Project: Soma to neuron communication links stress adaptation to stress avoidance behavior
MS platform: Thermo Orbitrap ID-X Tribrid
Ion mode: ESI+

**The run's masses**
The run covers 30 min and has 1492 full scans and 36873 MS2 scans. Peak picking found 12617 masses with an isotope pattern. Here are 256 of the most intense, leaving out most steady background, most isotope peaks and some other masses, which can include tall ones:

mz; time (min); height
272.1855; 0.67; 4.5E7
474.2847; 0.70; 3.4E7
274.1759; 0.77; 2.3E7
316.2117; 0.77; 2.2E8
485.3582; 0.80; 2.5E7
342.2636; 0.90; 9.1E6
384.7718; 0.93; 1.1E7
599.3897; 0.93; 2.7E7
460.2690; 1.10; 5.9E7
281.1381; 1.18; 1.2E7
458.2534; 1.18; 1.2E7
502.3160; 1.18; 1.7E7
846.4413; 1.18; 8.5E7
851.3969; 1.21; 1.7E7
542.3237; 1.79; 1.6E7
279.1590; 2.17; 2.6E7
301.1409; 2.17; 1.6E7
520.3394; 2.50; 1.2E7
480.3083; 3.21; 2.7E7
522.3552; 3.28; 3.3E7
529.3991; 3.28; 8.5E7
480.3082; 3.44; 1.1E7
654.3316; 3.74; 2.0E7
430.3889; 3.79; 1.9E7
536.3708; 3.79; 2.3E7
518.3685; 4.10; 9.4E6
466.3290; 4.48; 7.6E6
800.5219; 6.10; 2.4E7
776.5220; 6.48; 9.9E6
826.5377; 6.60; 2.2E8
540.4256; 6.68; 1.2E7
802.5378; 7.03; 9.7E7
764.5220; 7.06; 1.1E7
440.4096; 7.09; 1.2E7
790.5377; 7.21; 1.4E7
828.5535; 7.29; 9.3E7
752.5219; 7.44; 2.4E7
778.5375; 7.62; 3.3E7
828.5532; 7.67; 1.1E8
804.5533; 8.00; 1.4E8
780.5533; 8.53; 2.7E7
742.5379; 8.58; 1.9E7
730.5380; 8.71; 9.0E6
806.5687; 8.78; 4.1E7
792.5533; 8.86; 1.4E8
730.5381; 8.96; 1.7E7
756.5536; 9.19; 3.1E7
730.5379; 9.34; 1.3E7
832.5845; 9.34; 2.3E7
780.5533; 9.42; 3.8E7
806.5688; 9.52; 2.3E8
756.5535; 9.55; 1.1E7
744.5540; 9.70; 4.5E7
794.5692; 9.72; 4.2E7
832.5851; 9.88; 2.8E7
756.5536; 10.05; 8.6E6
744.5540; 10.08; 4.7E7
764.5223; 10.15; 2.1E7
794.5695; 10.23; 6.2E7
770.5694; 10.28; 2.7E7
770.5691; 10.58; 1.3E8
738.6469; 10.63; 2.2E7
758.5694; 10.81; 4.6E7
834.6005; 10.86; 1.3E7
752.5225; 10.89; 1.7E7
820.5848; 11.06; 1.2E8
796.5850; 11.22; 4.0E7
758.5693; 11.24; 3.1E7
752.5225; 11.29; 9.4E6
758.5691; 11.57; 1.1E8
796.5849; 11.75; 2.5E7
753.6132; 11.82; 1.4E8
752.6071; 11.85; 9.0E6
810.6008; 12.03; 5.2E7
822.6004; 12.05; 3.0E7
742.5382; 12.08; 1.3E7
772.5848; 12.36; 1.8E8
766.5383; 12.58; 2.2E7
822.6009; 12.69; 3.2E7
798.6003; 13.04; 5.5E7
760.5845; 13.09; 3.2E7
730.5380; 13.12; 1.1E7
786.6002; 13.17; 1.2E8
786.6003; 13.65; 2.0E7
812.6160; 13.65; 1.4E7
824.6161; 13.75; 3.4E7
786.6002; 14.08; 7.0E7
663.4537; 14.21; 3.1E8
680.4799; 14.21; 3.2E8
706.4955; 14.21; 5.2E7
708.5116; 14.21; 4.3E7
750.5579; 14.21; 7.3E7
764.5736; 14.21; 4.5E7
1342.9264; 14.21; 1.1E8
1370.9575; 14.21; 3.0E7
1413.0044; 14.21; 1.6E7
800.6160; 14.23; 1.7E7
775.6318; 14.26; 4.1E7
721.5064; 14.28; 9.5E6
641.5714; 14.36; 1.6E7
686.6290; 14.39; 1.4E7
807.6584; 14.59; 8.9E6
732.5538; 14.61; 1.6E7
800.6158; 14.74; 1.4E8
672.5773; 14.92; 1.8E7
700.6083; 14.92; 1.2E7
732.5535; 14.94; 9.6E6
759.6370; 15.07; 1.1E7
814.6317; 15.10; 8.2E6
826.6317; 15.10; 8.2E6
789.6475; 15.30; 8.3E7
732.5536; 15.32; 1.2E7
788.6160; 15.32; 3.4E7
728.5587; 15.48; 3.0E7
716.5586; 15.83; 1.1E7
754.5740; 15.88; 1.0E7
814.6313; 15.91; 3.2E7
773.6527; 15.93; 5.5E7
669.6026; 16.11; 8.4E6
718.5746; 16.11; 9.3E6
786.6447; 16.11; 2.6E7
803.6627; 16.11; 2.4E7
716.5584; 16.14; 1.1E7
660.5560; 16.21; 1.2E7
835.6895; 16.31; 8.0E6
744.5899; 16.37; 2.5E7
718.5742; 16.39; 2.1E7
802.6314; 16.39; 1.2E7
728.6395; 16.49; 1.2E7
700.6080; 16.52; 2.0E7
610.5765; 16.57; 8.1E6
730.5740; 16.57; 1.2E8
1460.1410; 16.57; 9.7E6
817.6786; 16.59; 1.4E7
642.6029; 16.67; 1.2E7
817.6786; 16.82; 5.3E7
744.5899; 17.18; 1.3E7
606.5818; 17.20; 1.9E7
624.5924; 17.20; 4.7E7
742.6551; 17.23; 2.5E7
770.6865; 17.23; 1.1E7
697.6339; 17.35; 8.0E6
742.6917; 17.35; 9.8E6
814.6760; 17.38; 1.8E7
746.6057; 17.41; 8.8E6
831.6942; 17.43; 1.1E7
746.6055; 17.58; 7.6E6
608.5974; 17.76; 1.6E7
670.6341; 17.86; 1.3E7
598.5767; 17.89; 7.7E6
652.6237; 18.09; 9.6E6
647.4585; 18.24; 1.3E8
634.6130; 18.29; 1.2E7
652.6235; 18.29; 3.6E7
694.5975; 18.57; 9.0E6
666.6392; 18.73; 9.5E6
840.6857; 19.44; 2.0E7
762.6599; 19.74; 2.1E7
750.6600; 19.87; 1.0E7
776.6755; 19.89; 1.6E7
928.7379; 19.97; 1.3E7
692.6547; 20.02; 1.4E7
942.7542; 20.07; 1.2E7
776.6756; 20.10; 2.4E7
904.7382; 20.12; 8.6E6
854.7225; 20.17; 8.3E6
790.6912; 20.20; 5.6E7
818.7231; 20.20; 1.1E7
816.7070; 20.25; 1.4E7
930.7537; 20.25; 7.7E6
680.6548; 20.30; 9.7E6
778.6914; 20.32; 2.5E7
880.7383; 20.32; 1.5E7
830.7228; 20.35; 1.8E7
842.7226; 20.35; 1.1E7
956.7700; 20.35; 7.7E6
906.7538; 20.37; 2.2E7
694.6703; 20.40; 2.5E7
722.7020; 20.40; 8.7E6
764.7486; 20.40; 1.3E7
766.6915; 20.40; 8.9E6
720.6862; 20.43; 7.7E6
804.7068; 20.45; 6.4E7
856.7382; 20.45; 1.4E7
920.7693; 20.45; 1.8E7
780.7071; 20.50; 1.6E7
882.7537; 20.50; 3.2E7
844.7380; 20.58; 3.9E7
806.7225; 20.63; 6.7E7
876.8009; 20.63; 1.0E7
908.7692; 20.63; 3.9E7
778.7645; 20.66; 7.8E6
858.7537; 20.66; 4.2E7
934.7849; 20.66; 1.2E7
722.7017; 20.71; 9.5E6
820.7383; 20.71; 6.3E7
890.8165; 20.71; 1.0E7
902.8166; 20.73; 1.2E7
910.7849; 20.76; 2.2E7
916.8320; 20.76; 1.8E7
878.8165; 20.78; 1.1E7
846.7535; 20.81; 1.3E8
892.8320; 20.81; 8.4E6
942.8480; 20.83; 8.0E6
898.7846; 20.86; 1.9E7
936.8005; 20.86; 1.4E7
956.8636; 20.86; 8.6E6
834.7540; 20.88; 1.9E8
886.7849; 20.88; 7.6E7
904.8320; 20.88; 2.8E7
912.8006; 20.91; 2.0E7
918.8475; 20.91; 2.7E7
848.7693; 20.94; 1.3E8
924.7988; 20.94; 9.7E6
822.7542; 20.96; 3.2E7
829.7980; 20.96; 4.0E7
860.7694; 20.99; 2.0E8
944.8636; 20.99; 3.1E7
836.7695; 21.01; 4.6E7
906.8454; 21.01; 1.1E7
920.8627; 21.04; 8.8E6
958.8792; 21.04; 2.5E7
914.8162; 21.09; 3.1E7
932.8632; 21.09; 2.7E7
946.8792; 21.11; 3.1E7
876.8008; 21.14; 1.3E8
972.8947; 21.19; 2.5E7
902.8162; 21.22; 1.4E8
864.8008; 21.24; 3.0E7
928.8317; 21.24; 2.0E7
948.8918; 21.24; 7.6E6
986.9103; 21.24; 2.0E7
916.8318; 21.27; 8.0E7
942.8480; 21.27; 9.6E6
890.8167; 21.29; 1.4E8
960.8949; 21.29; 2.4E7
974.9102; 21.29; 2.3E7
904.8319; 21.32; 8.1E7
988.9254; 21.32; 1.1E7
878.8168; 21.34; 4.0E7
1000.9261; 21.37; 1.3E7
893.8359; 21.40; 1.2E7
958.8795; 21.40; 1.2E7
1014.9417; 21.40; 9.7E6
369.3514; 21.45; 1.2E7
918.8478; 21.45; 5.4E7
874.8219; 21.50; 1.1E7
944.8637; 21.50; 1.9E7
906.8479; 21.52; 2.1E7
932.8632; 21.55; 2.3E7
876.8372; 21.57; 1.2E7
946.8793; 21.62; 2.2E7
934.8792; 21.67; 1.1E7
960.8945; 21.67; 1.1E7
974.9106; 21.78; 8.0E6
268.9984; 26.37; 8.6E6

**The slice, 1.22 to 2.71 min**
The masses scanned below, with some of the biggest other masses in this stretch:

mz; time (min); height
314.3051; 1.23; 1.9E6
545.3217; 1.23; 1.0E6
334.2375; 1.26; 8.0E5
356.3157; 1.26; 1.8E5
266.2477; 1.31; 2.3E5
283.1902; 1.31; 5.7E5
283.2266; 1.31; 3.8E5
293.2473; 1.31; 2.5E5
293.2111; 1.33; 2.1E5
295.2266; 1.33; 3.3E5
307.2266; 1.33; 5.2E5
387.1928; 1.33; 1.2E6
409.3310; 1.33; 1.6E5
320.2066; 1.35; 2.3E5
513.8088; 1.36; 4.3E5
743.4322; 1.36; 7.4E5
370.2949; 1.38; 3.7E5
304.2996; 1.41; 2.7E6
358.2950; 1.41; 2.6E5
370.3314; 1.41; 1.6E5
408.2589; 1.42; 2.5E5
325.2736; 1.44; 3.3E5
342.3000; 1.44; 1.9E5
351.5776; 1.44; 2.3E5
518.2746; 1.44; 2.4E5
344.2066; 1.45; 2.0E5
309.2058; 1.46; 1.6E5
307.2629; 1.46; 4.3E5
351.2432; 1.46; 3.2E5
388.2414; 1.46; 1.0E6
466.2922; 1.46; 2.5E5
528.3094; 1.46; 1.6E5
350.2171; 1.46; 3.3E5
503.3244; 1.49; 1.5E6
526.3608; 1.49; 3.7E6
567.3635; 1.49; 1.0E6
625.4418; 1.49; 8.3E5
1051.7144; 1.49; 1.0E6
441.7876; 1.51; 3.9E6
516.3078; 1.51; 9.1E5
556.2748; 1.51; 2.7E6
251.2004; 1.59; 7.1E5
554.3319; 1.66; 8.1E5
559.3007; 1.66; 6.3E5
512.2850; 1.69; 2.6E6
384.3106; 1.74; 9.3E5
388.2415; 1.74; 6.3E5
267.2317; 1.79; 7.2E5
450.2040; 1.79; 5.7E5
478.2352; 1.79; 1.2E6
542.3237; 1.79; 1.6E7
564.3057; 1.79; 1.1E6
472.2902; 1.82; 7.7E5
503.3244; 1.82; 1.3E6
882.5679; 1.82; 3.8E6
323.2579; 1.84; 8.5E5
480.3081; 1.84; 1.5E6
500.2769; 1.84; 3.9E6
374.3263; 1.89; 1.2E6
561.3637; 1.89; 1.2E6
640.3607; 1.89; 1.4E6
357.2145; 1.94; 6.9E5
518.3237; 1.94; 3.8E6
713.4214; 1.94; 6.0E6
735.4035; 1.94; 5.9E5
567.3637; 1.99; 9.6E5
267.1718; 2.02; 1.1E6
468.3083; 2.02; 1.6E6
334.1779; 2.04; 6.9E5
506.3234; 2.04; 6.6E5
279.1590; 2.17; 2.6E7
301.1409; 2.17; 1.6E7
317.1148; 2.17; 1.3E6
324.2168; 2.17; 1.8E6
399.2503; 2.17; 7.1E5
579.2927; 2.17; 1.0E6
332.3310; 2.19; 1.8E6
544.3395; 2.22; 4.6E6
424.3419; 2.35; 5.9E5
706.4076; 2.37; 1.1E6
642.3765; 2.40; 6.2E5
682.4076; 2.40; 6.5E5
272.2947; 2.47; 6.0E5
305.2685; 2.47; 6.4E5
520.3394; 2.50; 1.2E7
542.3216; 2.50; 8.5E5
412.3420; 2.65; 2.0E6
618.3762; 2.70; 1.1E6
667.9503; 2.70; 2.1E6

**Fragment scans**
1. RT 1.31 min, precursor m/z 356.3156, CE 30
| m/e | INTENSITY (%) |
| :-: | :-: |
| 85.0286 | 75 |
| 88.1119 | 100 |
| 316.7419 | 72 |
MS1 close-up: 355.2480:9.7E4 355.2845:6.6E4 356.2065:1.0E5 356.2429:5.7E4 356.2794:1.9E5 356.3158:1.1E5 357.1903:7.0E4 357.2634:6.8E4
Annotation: Composition C21H42NO3+; not identified further. Confidence 0.93.
Ranked candidates for C21H41NO3 [M+H]+: 16-oxo-16-(pentylamino)hexadecanoic acid, CCCCCNC(=O)CCCCCCCCCCCCCCC(=O)O: 16%; other: 84%
Peak formulas, by exact mass: m/z 85.0286 C4H5O2+; m/z 88.1119 C5H14N+

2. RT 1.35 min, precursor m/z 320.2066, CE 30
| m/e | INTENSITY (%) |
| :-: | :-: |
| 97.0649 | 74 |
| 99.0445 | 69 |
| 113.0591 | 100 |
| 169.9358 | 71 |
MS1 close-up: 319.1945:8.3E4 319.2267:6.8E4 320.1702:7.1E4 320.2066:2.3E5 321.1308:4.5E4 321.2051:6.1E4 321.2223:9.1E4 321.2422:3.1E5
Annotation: Composition C15H30NO6+; not identified further. Confidence 0.98.
Peak formulas, by exact mass: m/z 97.0649 C6H9O+; m/z 99.0445 C5H7O2+; m/z 113.0591 C6H9O2+

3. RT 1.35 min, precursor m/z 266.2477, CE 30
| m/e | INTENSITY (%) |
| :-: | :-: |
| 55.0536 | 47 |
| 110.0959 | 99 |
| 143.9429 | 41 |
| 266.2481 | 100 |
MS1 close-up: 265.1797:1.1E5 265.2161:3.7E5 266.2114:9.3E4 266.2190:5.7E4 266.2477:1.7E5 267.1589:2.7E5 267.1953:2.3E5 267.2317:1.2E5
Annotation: Composition C17H32NO+; not identified further. Confidence 0.98.
Peak formulas, by exact mass: m/z 55.0536 C4H7+; m/z 110.0959 C7H12N+ (C10H20O lost); m/z 266.2481 C17H32NO+ precursor

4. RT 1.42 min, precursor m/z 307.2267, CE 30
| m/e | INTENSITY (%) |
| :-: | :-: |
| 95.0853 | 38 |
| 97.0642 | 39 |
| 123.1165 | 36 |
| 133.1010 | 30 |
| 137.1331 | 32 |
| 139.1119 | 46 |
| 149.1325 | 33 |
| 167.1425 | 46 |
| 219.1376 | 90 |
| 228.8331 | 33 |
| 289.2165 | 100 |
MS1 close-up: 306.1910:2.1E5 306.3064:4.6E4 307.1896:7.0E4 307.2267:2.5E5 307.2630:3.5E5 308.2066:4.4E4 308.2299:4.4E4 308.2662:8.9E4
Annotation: Composition C19H31O3+; not identified further. Confidence 1.00.
Peak formulas, by exact mass: m/z 95.0853 C7H11+; m/z 97.0642 C6H9O+; m/z 123.1165 C9H15+ (C10H16O3 lost); m/z 133.1010 C10H13+ (C9H18O3 lost); m/z 137.1331 C10H17+ (C9H14O3 lost); m/z 139.1119 C9H15O+ (C10H16O2 lost); m/z 149.1325 C11H17+ (C8H14O3 lost); m/z 167.1425 C11H19O+ (C8H12O2 lost); m/z 219.1376 C14H19O2+ (C5H12O lost); m/z 289.2165 C19H29O2+ (H2O lost)

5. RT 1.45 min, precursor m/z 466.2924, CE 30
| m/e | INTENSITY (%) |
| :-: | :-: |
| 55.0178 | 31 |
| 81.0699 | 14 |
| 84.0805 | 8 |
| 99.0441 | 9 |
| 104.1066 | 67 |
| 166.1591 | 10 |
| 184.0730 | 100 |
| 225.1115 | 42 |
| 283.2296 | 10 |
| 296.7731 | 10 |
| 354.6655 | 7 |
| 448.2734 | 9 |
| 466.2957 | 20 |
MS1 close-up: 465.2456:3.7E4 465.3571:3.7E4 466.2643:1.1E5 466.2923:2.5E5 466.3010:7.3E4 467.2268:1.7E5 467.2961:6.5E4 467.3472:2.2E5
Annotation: Tentatively the lipid LPC 14:1 (C22H44NO7P, [M+H]+). Confidence 0.63. The spectrum may be mixed.
Peak formulas, by exact mass: m/z 55.0178 C3H3O+; m/z 81.0699 C6H9+; m/z 84.0805 C5H10N+; m/z 99.0441 C5H7O2+; m/z 104.1066 C5H14NO+; m/z 166.1591 C11H20N+; m/z 184.0730 C5H15NO4P+; m/z 225.1115 C12H17O4+; m/z 466.2957 C22H45NO7P+ precursor

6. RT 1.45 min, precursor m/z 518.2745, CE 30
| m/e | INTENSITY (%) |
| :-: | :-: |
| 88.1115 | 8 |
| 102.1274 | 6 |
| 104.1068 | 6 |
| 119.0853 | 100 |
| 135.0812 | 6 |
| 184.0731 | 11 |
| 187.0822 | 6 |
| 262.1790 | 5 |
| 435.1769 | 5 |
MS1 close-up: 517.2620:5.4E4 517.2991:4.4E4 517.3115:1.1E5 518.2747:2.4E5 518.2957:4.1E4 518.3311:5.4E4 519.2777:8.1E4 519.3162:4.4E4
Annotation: Fragments with one fitting formula: 119.0853 C9H11+, 104.1068 C5H14NO+, 102.1274 C6H16N+, 88.1115 C5H14N+.

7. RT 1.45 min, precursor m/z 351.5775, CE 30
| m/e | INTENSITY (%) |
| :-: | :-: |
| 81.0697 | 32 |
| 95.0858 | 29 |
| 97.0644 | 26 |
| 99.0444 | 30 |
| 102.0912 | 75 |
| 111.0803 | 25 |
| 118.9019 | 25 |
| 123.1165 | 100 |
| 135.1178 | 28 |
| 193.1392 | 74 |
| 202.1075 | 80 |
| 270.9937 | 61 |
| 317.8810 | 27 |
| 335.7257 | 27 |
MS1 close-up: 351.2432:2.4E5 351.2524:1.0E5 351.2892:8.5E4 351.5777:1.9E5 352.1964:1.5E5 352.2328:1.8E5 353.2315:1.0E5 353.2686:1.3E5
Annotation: Fragments with one fitting formula: 123.1165 C9H15+, 111.0803 C7H11O+, 102.0912 C5H12NO+, 97.0644 C6H9O+, 95.0858 C7H11+, 81.0697 C6H9+. The spectrum may be mixed.

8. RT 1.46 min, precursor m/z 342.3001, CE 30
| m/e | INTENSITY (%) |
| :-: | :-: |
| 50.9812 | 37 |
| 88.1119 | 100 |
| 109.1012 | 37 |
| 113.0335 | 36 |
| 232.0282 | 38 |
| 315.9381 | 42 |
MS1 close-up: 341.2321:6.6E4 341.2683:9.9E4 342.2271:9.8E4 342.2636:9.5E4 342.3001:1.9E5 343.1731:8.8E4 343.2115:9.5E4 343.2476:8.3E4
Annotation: Ion formula probably C20H40NO3+. Much of the strong signal is not assigned to this ion. The spectrum may be mixed.

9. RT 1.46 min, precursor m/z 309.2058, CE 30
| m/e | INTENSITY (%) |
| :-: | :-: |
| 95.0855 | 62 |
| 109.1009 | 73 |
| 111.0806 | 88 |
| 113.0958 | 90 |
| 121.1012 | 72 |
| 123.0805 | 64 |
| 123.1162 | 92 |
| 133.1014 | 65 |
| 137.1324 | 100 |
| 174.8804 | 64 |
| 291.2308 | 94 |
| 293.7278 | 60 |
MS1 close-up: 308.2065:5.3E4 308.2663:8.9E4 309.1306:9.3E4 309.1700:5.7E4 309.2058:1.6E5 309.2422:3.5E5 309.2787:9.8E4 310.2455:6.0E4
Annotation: Ion formula probably C18H29O4+. Confidence 0.89. The spectrum may be mixed.
Ranked candidates for C18H28O4 [M+H]+: CC(C)=CCCC(C)=CCCC(C)=CCOC(=O)CC(=O)O: 14%; other: 86%
Peak formulas, by exact mass: m/z 95.0855 C7H11+; m/z 109.1009 C8H13+; m/z 111.0806 C7H11O+ (C11H18O3 lost); m/z 113.0958 C7H13O+ (C11H16O3 lost); m/z 121.1012 C9H13+ (C9H16O4 lost); m/z 123.0805 C8H11O+ (C10H18O3 lost); m/z 123.1162 C9H15+ (C9H14O4 lost); m/z 133.1014 C10H13+ (C8H16O4 lost); m/z 137.1324 C10H17+ (C8H12O4 lost)

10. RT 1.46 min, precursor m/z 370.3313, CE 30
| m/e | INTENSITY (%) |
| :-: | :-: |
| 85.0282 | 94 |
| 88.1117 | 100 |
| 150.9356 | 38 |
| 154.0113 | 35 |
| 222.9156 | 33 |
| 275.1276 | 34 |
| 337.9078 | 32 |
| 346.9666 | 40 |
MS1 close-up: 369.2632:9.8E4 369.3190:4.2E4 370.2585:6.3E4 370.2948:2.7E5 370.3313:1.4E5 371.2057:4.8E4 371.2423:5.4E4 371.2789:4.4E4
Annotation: Ion formula probably C22H44NO3+. The spectrum may be mixed.

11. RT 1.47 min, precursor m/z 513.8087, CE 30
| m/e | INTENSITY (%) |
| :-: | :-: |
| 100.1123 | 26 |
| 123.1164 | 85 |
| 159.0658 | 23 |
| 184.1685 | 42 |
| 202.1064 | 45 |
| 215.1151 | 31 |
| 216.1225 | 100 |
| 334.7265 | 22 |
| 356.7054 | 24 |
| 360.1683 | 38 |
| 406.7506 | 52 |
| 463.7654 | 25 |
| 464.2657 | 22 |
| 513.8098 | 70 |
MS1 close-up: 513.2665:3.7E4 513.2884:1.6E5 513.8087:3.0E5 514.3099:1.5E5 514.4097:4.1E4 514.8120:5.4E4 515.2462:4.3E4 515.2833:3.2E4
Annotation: Fragments with one fitting formula: 159.0658 C8H7N4+, 123.1164 C9H15+, 100.1123 C6H14N+. The spectrum may be mixed.

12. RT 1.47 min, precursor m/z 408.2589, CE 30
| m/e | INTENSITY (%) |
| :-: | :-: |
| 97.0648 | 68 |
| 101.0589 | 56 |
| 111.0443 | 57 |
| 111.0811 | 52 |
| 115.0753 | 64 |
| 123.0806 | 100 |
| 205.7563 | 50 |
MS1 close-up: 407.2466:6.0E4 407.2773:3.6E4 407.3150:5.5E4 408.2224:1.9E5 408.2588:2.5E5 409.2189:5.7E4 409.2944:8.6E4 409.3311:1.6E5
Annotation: Ion formula probably C19H38NO8+. A better scan would help confirm this. Confidence 0.71.
Peak formulas, by exact mass: m/z 97.0648 C6H9O+; m/z 101.0589 C5H9O2+; m/z 111.0443 C6H7O2+; m/z 111.0811 C7H11O+; m/z 115.0753 C6H11O2+; m/z 123.0806 C8H11O+

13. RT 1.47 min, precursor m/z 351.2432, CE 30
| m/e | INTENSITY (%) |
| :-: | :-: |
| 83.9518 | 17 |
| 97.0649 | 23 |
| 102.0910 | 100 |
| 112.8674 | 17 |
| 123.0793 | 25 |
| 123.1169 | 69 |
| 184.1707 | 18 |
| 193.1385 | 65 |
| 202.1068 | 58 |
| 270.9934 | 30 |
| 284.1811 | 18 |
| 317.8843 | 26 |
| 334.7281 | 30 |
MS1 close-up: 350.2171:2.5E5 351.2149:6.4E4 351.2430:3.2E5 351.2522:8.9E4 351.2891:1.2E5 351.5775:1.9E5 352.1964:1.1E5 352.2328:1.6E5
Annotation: Fragments with one fitting formula: 123.1169 C9H15+, 102.0910 C5H12NO+, 97.0649 C6H9O+. The spectrum may be mixed.

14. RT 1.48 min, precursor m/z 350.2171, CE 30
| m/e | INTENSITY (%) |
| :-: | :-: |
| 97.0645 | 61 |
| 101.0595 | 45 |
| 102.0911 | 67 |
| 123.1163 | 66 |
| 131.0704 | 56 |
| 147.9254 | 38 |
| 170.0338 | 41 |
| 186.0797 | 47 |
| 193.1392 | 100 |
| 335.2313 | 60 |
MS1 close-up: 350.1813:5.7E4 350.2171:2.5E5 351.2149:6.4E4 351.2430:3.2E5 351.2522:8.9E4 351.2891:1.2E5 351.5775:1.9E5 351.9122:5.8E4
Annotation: Ion formula probably C16H32NO7+. A better scan would help confirm this. Confidence 0.89.
Peak formulas, by exact mass: m/z 97.0645 C6H9O+; m/z 101.0595 C5H9O2+; m/z 102.0911 C5H12NO+; m/z 123.1163 C9H15+; m/z 131.0704 C6H11O3+

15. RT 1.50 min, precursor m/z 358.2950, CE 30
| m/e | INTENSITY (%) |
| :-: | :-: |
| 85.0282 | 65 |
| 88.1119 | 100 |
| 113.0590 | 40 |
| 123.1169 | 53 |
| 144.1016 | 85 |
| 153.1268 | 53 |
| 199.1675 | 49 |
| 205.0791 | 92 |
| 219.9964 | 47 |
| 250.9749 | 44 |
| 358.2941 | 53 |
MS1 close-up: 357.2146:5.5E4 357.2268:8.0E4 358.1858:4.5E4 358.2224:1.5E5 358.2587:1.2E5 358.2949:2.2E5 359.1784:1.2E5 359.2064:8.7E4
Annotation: Ion formula probably C20H40NO4+. Confidence 0.63. The spectrum may be mixed.
Peak formulas, by exact mass: m/z 85.0282 C4H5O2+; m/z 88.1119 C5H14N+; m/z 113.0590 C6H9O2+; m/z 123.1169 C9H15+; m/z 144.1016 C7H14NO2+; m/z 153.1268 C10H17O+; m/z 358.2941 C20H40NO4+ precursor

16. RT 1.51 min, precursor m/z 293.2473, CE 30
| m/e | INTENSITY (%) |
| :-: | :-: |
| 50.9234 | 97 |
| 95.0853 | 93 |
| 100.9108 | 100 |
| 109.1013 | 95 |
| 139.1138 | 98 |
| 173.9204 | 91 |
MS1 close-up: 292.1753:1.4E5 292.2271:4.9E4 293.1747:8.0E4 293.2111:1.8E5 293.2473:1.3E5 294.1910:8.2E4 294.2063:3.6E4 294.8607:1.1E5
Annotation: Ion formula probably C19H33O2+. A better scan would help confirm this. Much of the strong signal is not assigned to this ion. The spectrum may be mixed.

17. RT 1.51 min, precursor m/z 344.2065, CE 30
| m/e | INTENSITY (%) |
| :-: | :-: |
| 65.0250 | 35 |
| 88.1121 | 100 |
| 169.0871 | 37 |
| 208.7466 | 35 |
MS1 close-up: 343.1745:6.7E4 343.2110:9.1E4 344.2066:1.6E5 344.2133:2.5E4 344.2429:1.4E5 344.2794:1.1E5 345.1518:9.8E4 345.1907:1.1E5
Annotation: Ion formula probably C17H30NO6+. A better scan would help confirm this. Confidence 0.89. The spectrum may be mixed.
Peak formulas, by exact mass: m/z 65.0250 C4H3N+•; m/z 88.1121 C5H14N+

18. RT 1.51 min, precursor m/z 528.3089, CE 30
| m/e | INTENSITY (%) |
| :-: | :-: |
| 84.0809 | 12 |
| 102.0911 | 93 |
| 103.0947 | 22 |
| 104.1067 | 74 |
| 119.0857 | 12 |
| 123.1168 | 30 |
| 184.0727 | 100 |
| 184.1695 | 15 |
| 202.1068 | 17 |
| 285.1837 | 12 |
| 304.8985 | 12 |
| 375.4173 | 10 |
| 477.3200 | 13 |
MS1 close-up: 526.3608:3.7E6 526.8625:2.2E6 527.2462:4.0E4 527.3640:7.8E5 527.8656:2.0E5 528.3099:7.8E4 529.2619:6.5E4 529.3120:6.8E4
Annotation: Fragments with one fitting formula: 123.1168 C9H15+, 119.0857 C9H11+, 104.1067 C5H14NO+, 102.0911 C5H12NO+, 84.0809 C5H10N+. The spectrum may be mixed.

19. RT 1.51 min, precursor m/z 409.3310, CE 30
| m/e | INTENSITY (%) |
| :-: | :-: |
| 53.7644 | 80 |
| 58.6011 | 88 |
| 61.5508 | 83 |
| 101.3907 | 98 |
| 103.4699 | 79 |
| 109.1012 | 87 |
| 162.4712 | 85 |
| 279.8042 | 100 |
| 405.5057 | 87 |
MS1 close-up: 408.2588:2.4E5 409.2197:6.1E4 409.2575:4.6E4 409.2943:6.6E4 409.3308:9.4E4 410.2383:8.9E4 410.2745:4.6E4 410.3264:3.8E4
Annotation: Ion formula probably C25H45O4+. A better scan would help confirm this. Much of the strong signal is not assigned to this ion. The spectrum may be mixed.

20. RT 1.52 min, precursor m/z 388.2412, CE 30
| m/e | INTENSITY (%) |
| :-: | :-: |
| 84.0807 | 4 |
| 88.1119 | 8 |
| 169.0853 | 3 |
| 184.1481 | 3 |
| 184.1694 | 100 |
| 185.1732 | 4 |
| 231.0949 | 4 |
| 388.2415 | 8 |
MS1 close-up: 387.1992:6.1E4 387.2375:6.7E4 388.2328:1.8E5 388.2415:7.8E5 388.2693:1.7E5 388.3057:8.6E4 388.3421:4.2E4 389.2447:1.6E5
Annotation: Formula candidates: C22H34N3OS+ 0.43. Fragments with one fitting formula: 88.1119 C5H14N+.

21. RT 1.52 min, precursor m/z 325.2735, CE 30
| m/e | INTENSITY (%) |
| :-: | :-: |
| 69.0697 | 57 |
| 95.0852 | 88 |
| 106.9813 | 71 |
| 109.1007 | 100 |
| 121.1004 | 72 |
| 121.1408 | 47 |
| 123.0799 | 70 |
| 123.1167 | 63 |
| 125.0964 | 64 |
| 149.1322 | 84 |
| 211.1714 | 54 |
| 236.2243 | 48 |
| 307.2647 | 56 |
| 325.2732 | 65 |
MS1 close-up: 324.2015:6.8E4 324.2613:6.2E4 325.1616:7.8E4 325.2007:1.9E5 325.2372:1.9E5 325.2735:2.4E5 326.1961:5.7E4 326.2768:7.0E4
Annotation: Composition C20H37O3+; not identified further. Confidence 0.98.
Peak formulas, by exact mass: m/z 69.0697 C5H9+; m/z 95.0852 C7H11+; m/z 109.1007 C8H13+; m/z 121.1004 C9H13+; m/z 123.0799 C8H11O+; m/z 123.1167 C9H15+; m/z 125.0964 C8H13O+; m/z 149.1322 C11H17+ (C9H20O3 lost); m/z 325.2732 C20H37O3+ precursor

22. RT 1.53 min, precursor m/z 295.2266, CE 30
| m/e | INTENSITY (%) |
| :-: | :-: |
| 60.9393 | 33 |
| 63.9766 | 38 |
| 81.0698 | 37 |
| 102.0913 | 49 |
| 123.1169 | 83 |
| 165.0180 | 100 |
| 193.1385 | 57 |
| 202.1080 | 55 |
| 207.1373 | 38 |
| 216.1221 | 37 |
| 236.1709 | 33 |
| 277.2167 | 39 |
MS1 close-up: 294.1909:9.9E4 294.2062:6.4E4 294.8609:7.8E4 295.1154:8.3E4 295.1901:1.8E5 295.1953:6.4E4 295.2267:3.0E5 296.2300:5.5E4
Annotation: Ion formula probably C18H31O3+. Much of the strong signal is not assigned to this ion. The spectrum may be mixed.

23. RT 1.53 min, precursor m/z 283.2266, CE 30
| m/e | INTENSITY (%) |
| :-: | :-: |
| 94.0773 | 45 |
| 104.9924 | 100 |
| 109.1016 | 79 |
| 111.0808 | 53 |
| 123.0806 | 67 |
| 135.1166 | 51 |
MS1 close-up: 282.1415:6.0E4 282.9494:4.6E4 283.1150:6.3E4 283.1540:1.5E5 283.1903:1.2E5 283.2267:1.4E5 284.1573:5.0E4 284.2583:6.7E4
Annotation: Ion formula probably C17H31O3+. A better scan would help confirm this. Confidence 0.85. The spectrum may be mixed.
Peak formulas, by exact mass: m/z 109.1016 C8H13+ (C9H18O3 lost); m/z 111.0808 C7H11O+ (C10H20O2 lost); m/z 123.0806 C8H11O+ (C9H20O2 lost); m/z 135.1166 C10H15+ (C7H16O3 lost)

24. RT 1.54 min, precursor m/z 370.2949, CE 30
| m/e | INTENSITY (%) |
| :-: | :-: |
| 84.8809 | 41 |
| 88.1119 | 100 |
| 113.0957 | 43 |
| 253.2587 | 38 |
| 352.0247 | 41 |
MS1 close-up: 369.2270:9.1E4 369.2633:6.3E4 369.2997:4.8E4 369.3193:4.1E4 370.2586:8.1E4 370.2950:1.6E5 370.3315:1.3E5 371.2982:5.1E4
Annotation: Ion formula probably C21H40NO4+. Confidence 0.87. The spectrum may be mixed.
Peak formulas, by exact mass: m/z 88.1119 C5H14N+; m/z 113.0957 C7H13O+

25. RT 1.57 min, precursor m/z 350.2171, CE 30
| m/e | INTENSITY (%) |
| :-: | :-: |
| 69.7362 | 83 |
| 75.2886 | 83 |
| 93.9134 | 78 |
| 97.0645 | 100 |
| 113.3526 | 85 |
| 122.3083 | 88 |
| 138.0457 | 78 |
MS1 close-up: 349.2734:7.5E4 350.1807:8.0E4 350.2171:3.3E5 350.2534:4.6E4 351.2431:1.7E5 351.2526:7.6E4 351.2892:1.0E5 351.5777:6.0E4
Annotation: Ion formula probably C16H32NO7+. This ion alone may not settle the call. Much of the strong signal is not assigned to this ion.

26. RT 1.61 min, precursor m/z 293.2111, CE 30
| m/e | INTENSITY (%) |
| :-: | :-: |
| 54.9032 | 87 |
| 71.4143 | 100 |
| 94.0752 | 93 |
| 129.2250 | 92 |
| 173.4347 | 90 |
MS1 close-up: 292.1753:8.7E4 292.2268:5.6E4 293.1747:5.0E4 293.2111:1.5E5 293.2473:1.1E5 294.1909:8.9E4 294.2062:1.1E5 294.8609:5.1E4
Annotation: Ion formula probably C18H29O3+. A better scan would help confirm this. Much of the strong signal is not assigned to this ion. The spectrum may be mixed.

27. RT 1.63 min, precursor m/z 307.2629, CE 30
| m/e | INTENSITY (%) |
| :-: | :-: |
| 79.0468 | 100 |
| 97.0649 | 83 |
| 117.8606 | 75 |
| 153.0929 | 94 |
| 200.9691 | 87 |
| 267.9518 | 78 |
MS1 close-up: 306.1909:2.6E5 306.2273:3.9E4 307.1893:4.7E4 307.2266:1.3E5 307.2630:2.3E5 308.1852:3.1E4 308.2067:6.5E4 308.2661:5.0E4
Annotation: Composition C20H35O2+; not identified further. A better scan would help confirm this. Much of the strong signal is not assigned to this ion. The spectrum may be mixed.

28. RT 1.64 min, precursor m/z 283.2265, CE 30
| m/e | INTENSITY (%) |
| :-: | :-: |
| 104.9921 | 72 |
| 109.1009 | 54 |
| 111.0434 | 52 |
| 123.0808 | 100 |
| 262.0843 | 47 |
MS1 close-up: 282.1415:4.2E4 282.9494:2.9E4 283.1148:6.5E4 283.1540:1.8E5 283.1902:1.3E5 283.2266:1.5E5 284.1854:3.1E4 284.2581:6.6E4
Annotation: Ion formula probably C17H31O3+. Confidence 0.86. The spectrum may be mixed.
Peak formulas, by exact mass: m/z 109.1009 C8H13+ (C9H18O3 lost); m/z 111.0434 C6H7O2+ (C11H24O lost); m/z 123.0808 C8H11O+ (C9H20O2 lost)

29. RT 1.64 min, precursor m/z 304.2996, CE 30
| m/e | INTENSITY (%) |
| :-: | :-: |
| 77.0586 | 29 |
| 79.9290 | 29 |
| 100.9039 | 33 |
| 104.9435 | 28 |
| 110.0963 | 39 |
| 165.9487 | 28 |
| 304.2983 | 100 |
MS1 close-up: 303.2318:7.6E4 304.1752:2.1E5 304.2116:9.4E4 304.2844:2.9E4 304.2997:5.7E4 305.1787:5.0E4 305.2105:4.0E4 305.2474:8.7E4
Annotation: Ion formula probably C21H38N+. A better scan would help confirm this. Much of the strong signal is not assigned to this ion. The spectrum may be mixed.

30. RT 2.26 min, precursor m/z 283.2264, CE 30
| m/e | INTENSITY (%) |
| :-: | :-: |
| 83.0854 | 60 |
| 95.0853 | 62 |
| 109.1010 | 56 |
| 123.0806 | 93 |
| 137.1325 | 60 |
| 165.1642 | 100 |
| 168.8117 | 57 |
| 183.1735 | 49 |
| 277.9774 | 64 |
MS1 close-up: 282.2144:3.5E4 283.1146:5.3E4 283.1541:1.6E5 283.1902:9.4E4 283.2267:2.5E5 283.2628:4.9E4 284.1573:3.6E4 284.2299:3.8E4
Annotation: Ion formula probably C17H31O3+. Confidence 0.73. The spectrum may be mixed.
Ranked candidates for C17H30O3 [M+H]+: [(4E)-5,9-dimethyldeca-4,8-dienyl] 2-methylpropyl carbonate, CC(C)=CCCC(C)=CCCCOC(=O)OCC(C)C: 11%; other: 89%
Peak formulas, by exact mass: m/z 83.0854 C6H11+; m/z 95.0853 C7H11+ (C10H20O3 lost); m/z 109.1010 C8H13+ (C9H18O3 lost); m/z 123.0806 C8H11O+ (C9H20O2 lost); m/z 137.1325 C10H17+ (C7H14O3 lost); m/z 165.1642 C12H21+ (C5H10O3 lost); m/z 183.1735 C12H23O+ (C5H8O2 lost)

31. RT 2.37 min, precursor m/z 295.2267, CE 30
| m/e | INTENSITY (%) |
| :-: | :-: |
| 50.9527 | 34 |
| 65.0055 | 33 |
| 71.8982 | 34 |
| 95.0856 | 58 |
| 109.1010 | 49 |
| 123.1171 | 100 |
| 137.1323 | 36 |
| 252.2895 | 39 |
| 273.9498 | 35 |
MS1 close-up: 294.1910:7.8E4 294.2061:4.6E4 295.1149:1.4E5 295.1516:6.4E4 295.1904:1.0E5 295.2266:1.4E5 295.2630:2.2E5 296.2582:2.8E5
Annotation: Ion formula probably C18H31O3+. Confidence 0.73. The spectrum may be mixed.
Peak formulas, by exact mass: m/z 95.0856 C7H11+; m/z 109.1010 C8H13+ (C10H18O3 lost); m/z 123.1171 C9H15+ (C9H16O3 lost); m/z 137.1323 C10H17+ (C8H14O3 lost)

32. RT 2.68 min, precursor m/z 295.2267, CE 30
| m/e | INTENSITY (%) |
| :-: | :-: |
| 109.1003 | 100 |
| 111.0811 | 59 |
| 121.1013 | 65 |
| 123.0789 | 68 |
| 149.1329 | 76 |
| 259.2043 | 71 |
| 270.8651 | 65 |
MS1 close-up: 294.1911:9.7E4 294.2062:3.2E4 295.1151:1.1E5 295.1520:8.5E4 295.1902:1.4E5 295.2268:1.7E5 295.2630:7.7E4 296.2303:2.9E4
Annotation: Ion formula probably C18H31O3+. Confidence 0.89. The spectrum may be mixed.
Peak formulas, by exact mass: m/z 109.1003 C8H13+ (C10H18O3 lost); m/z 111.0811 C7H11O+ (C11H20O2 lost); m/z 121.1013 C9H13+ (C9H18O3 lost); m/z 149.1329 C11H17+ (C7H14O3 lost); m/z 259.2043 C18H27O+ (2 H2O lost)

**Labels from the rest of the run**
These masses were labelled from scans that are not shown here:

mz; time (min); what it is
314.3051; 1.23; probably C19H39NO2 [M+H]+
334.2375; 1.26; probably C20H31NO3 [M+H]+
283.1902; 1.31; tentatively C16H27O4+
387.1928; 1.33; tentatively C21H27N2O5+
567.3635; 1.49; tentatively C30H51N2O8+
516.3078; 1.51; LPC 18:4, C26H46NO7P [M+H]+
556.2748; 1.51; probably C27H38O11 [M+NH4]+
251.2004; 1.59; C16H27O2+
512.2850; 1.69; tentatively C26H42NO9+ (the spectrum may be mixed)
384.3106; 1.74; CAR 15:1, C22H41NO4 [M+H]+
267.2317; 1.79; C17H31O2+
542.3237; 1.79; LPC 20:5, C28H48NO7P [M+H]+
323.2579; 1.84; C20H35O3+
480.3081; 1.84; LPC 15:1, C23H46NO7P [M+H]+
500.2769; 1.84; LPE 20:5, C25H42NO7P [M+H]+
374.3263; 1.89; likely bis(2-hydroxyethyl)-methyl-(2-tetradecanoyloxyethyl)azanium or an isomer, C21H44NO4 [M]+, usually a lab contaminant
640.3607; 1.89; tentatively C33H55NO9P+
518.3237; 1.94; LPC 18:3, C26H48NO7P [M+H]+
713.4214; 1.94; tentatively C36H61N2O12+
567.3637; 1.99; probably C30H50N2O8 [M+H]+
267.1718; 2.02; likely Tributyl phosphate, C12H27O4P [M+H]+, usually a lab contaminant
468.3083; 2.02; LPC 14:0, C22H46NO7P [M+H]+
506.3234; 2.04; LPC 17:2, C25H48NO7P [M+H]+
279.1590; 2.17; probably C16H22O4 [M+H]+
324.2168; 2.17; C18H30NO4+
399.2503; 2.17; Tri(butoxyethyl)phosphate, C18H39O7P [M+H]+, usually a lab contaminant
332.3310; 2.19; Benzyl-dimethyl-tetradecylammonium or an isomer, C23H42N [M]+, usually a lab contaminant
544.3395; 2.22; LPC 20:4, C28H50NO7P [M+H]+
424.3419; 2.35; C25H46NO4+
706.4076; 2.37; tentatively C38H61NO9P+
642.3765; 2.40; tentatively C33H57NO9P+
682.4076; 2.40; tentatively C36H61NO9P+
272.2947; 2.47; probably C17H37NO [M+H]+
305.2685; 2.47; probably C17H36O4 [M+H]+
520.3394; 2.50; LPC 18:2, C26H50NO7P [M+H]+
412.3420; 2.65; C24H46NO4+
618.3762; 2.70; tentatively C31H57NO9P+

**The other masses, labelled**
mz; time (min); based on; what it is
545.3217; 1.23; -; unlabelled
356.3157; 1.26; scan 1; C21H42NO3+
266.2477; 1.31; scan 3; C17H32NO+
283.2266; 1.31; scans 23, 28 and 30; tentatively C17H31O3+ (the spectrum may be mixed)
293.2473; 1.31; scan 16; tentatively C19H33O2+ (the spectrum may be mixed)
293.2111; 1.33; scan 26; tentatively C18H29O3+ (the spectrum may be mixed)
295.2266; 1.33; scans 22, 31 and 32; tentatively C18H31O3+ (the spectrum may be mixed)
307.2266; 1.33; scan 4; C19H31O3+
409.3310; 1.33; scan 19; tentatively C25H45O4+ (the spectrum may be mixed)
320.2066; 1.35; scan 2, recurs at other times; C15H30NO6+ (perhaps background, or a peak's tail)
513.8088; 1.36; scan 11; unlabelled
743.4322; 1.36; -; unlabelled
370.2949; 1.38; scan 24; tentatively C21H40NO4+ (the spectrum may be mixed)
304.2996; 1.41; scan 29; tentatively C21H38N+ (the spectrum may be mixed)
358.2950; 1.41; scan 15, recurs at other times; tentatively C20H40NO4+ (the spectrum may be mixed) (perhaps background, or a peak's tail)
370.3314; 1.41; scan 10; tentatively C22H44NO3+ (the spectrum may be mixed)
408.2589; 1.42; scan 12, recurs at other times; tentatively C19H38NO8+ (perhaps background, or a peak's tail)
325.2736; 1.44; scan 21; C20H37O3+
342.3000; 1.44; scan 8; tentatively C20H40NO3+ (the spectrum may be mixed)
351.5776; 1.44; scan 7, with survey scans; probably an isotope peak of 351.2432
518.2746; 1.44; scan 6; unlabelled
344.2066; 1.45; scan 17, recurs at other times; tentatively C17H30NO6+ (the spectrum may be mixed) (perhaps background, or a peak's tail)
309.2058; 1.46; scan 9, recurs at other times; tentatively C18H29O4+ (the spectrum may be mixed) (perhaps background, or a peak's tail)
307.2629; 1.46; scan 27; probably C20H35O2+ (the spectrum may be mixed)
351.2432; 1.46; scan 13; unlabelled
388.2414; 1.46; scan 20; unlabelled
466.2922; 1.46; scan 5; tentatively LPC 14:1, C22H44NO7P [M+H]+ (the spectrum may be mixed)
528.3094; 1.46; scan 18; unlabelled
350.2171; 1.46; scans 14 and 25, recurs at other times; tentatively C16H32NO7+ (perhaps background, or a peak's tail)
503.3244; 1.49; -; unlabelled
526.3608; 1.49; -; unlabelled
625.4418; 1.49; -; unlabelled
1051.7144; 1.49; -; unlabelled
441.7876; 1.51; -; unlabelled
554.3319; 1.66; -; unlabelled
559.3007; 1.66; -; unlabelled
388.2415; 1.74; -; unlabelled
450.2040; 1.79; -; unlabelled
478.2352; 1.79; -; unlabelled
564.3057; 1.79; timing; probably [M+Na]+ of the molecule that gives 542.3237 (LPC 20:5)
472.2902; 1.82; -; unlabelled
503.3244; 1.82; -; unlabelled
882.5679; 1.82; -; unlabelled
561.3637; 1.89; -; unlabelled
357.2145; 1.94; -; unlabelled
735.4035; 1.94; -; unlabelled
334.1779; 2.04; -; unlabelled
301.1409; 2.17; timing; probably [M+Na]+ of the molecule that gives 279.1590 (C16H22O4)
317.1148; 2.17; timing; probably [M+K]+ of the molecule that gives 279.1590 (C16H22O4)
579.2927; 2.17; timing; probably [2M+Na]+ of the molecule that gives 279.1590 (C16H22O4)
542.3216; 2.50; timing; probably [M+Na]+ of the molecule that gives 520.3394 (LPC 18:2)
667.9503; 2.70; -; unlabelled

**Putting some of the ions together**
- At 1.79 min, 2 masses probably come from one molecule, LPC 20:5 (C28H48NO7P): 542.3237 [M+H]+ and 564.3057 [M+Na]+.
- At 2.17 min, 4 masses probably come from one molecule, C16H22O4: 279.1590 [M+H]+, 301.1409 [M+Na]+, 317.1148 [M+K]+ and 579.2927 [2M+Na]+.
- At 2.50 min, 2 masses probably come from one molecule, LPC 18:2 (C26H50NO7P): 520.3394 [M+H]+ and 542.3216 [M+Na]+.